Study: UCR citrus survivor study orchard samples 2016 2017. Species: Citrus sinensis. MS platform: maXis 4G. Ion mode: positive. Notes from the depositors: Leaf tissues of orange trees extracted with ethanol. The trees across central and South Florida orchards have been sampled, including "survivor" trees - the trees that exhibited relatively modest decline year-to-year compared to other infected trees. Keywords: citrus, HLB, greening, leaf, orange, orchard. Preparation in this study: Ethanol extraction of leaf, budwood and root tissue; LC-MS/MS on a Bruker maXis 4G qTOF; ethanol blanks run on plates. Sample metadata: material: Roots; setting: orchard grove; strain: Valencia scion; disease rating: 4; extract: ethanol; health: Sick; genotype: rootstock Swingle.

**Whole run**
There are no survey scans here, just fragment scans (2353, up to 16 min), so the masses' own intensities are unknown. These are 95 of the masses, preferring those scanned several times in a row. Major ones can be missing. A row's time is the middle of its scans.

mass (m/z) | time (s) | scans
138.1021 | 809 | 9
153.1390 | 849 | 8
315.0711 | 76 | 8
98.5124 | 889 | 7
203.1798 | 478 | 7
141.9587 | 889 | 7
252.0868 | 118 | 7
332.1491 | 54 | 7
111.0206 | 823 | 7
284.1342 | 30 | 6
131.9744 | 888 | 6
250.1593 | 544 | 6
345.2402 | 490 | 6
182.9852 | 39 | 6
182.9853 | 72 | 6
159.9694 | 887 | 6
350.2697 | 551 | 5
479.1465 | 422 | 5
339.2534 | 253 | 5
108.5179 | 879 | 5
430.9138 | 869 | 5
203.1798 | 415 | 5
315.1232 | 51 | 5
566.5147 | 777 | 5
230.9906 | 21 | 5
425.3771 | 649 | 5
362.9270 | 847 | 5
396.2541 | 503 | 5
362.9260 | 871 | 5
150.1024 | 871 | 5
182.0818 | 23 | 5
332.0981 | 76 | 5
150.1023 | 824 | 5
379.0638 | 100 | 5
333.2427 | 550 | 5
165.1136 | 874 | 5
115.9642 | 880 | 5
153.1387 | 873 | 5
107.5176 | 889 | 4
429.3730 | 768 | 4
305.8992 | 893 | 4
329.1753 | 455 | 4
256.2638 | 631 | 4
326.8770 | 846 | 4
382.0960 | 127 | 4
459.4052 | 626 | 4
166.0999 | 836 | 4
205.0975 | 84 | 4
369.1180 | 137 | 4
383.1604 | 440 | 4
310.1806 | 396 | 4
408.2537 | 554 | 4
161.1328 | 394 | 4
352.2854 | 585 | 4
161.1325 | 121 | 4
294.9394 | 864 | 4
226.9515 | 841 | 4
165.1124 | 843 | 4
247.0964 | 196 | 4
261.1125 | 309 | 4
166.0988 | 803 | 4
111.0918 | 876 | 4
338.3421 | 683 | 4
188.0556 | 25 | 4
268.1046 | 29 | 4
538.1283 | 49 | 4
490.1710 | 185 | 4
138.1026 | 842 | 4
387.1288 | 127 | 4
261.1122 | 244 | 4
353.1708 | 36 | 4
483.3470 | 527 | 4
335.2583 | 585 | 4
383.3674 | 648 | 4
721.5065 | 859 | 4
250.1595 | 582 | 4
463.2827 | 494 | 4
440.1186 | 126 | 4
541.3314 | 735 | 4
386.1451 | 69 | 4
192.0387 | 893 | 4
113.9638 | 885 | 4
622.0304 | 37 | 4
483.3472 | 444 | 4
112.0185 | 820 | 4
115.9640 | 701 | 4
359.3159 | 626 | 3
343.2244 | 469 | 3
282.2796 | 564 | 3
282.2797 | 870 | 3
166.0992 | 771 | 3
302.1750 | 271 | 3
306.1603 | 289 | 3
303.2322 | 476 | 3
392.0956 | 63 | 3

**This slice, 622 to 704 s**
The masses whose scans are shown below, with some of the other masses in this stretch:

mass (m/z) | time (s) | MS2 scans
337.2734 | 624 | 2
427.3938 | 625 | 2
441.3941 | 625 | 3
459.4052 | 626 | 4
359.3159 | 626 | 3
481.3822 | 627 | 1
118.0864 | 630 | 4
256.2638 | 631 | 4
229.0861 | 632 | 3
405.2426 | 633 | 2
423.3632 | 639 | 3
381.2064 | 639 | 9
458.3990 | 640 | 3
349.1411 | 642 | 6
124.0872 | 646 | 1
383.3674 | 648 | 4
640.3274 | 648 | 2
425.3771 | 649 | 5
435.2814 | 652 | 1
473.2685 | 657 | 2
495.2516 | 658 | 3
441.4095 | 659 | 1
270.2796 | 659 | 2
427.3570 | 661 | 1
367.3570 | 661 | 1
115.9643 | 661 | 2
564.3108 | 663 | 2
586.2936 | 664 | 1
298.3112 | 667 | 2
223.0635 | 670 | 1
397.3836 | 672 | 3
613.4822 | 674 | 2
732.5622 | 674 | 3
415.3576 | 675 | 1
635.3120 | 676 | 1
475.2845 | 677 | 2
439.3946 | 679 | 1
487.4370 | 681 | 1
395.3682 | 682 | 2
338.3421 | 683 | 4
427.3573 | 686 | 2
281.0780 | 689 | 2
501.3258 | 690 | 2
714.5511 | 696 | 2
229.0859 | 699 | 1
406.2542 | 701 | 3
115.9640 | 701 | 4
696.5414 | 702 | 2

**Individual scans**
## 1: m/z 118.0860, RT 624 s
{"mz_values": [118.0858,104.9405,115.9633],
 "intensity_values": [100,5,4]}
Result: Ion formula probably C5H12NO2+. This scan alone may not settle the call.

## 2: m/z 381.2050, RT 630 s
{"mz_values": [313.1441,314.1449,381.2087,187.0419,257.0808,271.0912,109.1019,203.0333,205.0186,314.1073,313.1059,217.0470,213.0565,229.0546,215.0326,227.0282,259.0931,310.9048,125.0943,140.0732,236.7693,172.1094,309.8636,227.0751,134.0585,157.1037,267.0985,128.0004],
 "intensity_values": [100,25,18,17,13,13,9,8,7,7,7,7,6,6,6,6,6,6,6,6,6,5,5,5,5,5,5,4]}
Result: Ion formula probably C24H29O4+. This scan alone may not settle the call. (p = 0.65).
Peak formulas, by exact mass: 381.2087 C24H29O4+ precursor | 313.1441 C19H21O4+ loss of C5H8 | 257.0808 C15H13O4+ | 203.0333 C11H7O4+ | 109.1019 C8H13+

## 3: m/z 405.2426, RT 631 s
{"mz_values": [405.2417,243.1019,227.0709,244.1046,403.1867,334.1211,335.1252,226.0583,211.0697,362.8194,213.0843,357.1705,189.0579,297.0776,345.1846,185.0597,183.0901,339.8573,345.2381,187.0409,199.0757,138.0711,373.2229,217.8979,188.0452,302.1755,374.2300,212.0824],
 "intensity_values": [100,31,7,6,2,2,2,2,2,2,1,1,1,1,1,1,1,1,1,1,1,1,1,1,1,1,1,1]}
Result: Ranked ion formulas (unconfirmed): C27H33O3+ 0.38. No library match.

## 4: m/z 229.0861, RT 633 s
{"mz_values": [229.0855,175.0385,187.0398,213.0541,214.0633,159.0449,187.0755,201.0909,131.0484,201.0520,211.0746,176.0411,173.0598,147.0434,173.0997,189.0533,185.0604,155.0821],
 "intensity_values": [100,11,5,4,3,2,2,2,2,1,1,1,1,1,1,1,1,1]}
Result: Likely formula C14H12O3 ([M+H]+, ion C14H13O3+). (p = 0.98). Likely class: Coumarins and derivatives.
Peak formulas, by exact mass: 229.0855 C14H13O3+ precursor | 214.0633 C13H10O3+• | 213.0541 C13H9O3+ loss of CH4 | 211.0746 C14H11O2+ loss of H2O | 201.0909 C13H13O2+ loss of CO | 187.0755 C12H11O2+ loss of C2H2O | 187.0398 C11H7O3+ loss of C3H6 | 185.0604 C12H9O2+ loss of C2H4O | 175.0385 C10H7O3+ loss of C4H6 | 173.0598 C11H9O2+ loss of C3H4O | 159.0449 C10H7O2+ loss of C4H6O | 147.0434 C9H7O2+ loss of C5H6O | 131.0484 C9H7O+ loss of C5H6O2
Candidates for C14H12O3 [M+H]+, with the chance of each: 19% Seselin, CC1(C)C=Cc2c(ccc3ccc(=O)oc23)O1 | 11% Xanthyletin, CC1(C)C=Cc2cc3ccc(=O)oc3cc2O1 | 70% not listed

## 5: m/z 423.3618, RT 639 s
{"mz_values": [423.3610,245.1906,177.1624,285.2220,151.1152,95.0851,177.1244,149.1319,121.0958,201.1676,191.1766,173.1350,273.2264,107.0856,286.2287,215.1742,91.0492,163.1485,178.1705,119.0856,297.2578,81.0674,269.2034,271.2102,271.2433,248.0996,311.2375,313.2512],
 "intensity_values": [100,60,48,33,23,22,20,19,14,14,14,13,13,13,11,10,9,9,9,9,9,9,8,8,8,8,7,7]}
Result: Fragments with one fitting formula: 163.1485 C12H19+, 119.0856 C9H11+, 107.0856 C8H11+. No confident formula. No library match.

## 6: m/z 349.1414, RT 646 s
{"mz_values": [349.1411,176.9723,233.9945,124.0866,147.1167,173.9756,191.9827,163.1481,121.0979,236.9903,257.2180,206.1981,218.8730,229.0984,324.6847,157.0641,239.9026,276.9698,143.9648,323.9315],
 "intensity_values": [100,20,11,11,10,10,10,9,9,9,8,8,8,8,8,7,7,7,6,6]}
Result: Composition C20H22NaO4+; not identified further. Another ion of the same compound would help confirm this.

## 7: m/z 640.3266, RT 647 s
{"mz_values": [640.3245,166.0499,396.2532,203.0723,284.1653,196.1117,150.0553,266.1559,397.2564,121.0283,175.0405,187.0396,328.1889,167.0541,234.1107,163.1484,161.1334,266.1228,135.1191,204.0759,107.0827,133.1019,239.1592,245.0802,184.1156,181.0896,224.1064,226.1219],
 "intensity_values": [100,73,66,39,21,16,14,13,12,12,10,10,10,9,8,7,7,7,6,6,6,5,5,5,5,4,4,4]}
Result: Fragments with one fitting formula: 163.1484 C12H19+, 121.0283 C7H5O2+. No confident formula. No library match.

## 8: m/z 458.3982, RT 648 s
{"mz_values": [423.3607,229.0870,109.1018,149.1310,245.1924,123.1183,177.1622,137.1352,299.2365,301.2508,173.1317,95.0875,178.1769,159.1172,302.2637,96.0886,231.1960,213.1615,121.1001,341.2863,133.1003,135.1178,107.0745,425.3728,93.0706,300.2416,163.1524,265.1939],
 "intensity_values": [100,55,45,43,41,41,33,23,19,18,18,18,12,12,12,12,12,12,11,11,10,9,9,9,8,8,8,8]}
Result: Ion formula probably C30H52NO2+. This scan alone may not settle the call.

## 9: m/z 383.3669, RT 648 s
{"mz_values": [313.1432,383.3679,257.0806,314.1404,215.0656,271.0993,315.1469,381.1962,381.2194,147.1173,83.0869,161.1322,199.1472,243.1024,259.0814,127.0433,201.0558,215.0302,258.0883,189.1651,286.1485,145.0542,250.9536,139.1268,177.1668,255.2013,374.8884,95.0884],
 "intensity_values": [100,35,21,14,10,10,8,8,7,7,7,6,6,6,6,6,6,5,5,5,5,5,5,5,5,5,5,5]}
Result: Fragments with one fitting formula: 161.1322 C12H17+, 147.1173 C11H15+. No confident formula. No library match.

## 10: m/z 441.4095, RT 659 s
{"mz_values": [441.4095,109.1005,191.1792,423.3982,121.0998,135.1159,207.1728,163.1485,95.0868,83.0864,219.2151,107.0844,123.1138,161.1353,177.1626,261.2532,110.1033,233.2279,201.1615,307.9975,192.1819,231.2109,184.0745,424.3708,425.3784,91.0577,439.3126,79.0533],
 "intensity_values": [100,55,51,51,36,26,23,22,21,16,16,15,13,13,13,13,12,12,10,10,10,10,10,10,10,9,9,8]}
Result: Composition C31H53O+; not identified further.

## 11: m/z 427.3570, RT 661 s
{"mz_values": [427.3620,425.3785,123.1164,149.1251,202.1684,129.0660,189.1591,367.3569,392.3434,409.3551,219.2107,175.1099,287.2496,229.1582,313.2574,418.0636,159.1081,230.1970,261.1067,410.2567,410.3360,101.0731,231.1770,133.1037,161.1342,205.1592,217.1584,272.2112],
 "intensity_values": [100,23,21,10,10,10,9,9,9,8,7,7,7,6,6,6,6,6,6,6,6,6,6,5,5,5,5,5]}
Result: Fragments with one fitting formula: 129.0660 C5H9N2O2+. No confident formula. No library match.

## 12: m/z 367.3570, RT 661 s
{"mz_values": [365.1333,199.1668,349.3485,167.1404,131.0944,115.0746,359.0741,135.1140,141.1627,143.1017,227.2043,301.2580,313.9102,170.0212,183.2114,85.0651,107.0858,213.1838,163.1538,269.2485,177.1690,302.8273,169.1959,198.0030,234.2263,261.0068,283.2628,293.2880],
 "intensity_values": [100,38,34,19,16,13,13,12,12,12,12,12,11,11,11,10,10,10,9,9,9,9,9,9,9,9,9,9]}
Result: Ion formula probably C24H47O2+. Much of the strong signal is not assigned to this ion.

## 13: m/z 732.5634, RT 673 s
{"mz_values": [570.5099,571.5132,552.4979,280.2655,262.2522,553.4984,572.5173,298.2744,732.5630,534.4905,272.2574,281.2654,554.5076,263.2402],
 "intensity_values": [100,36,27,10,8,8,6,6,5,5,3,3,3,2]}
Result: Likely formula C40H77NO10 ([M+H]+, ion C40H78NO10+). (p = 0.96). Likely class: Sphingolipids.
Peak formulas, by exact mass: 732.5630 C40H78NO10+ precursor | 570.5099 C34H68NO5+ | 552.4979 C34H66NO4+ | 298.2744 C18H36NO2+

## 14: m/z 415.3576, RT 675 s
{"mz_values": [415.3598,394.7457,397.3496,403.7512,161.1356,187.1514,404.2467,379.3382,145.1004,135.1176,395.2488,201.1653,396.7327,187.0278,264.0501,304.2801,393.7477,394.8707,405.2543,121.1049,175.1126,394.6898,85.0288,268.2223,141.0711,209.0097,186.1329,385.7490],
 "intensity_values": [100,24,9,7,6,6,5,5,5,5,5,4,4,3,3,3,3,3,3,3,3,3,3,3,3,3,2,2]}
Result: Composition C28H47O2+; not identified further. This scan alone may not settle the call.

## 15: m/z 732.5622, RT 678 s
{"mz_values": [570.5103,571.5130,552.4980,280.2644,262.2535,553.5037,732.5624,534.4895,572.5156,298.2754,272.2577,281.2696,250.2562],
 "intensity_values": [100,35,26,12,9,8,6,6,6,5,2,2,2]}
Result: Likely formula C40H77NO10 ([M+H]+, ion C40H78NO10+). (p = 0.99).
Peak formulas, by exact mass: 732.5624 C40H78NO10+ precursor | 570.5103 C34H68NO5+ | 552.4980 C34H66NO4+ | 534.4895 C34H64NO3+ | 298.2754 C18H36NO2+ | 280.2644 C18H34NO+ | 262.2535 C18H32N+

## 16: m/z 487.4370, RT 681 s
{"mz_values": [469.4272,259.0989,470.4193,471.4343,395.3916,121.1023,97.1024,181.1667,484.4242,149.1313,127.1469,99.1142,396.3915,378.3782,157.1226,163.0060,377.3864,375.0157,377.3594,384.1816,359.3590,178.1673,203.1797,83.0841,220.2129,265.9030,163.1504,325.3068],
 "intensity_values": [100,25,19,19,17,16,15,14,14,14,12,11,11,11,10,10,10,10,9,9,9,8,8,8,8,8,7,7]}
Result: Losses from the precursor: H2O to 469.4272. Ranked ion formulas (unconfirmed): C30H55N4O+ 0.59. The first would be C30H54N4O as [M+H]+. Assuming C30H55N4O+: fragment formulas: 469.4272 C30H53N4+, 203.1797 C15H23+, 121.1023 C9H13+. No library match.

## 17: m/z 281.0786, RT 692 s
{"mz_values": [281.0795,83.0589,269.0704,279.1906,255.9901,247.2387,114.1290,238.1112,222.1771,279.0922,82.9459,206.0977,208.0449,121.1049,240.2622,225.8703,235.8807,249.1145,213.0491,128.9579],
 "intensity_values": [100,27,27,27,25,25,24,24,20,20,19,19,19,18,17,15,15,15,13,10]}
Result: Composition C15H14NaO4+; not identified further. Another ion of the same compound would help confirm this. Much of the strong signal is not assigned to this ion.

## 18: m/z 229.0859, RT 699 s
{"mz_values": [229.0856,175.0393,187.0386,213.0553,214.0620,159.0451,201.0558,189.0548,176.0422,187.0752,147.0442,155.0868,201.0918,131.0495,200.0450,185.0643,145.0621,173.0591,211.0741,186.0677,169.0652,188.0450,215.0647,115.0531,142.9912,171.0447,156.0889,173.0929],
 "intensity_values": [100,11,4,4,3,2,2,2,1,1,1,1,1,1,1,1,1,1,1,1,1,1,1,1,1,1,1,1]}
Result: Likely formula C14H12O3 ([M+H]+, ion C14H13O3+). (p = 0.98).
Peak formulas, by exact mass: 229.0856 C14H13O3+ precursor | 214.0620 C13H10O3+• | 213.0553 C13H9O3+ loss of CH4 | 201.0918 C13H13O2+ loss of CO | 201.0558 C12H9O3+ loss of C2H4 | 189.0548 C11H9O3+ loss of C3H4 | 187.0752 C12H11O2+ loss of C2H2O | 187.0386 C11H7O3+ loss of C3H6 | 175.0393 C10H7O3+ loss of C4H6 | 173.0591 C11H9O2+ loss of C3H4O | 171.0447 C11H7O2+ loss of C3H6O | 169.0652 C12H9O+ loss of C2H4O2 | 159.0451 C10H7O2+ loss of C4H6O | 147.0442 C9H7O2+ loss of C5H6O | 131.0495 C9H7O+ loss of C5H6O2
Candidates for C14H12O3 [M+H]+, with the chance of each: 19% Seselin, CC1(C)C=Cc2c(ccc3ccc(=O)oc23)O1 | 11% Xanthyletin, CC1(C)C=Cc2cc3ccc(=O)oc3cc2O1 | 70% not listed

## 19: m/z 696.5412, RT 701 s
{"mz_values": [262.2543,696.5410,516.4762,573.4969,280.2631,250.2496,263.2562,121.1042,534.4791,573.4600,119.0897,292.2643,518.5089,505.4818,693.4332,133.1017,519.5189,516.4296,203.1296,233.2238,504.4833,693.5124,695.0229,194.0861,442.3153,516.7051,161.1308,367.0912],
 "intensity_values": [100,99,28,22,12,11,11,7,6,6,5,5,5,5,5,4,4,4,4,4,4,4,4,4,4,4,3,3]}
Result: Composition C40H74NO8+; not identified further.

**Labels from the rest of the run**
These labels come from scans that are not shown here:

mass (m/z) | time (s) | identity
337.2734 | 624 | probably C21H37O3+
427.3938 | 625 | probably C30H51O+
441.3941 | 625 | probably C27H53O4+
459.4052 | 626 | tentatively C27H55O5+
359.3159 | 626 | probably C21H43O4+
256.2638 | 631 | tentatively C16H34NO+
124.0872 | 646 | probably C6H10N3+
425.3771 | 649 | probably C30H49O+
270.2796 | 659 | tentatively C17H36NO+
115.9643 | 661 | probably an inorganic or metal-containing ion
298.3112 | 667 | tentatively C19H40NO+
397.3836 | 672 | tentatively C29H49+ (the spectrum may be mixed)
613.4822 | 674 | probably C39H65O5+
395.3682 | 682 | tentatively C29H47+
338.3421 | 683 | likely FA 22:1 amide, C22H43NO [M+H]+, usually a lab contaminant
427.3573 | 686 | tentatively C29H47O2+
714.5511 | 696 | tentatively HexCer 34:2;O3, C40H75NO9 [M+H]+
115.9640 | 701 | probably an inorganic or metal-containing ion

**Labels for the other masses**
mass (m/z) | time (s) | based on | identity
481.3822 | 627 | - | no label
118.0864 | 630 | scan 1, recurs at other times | tentatively C5H12NO2+ (perhaps background, or a peak's tail)
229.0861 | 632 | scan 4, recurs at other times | probably C14H12O3 [M+H]+ (perhaps background, or a peak's tail)
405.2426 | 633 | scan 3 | no label
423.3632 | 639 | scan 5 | no label
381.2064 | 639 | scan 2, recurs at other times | tentatively C24H29O4+ (perhaps background, or a peak's tail)
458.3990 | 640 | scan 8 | tentatively C30H52NO2+
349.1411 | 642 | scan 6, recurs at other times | probably C20H22NaO4+ (perhaps background, or a peak's tail)
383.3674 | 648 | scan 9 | no label
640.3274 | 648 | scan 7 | no label
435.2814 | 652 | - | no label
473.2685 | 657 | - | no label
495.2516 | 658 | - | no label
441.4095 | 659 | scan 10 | probably C31H53O+
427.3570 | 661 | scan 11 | no label
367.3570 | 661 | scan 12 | tentatively C24H47O2+ (the spectrum may be mixed)
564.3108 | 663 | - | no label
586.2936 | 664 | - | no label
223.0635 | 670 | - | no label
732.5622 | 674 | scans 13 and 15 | probably C40H77NO10 [M+H]+
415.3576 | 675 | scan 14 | probably C28H47O2+
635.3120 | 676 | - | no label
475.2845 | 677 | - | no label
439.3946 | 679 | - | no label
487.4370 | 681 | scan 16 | no label
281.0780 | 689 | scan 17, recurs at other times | probably C15H14NaO4+ (the spectrum may be mixed) (perhaps background, or a peak's tail)
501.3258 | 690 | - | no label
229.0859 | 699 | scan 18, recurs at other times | probably C14H12O3 [M+H]+ (perhaps background, or a peak's tail)
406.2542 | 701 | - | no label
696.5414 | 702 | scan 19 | probably C40H74NO8+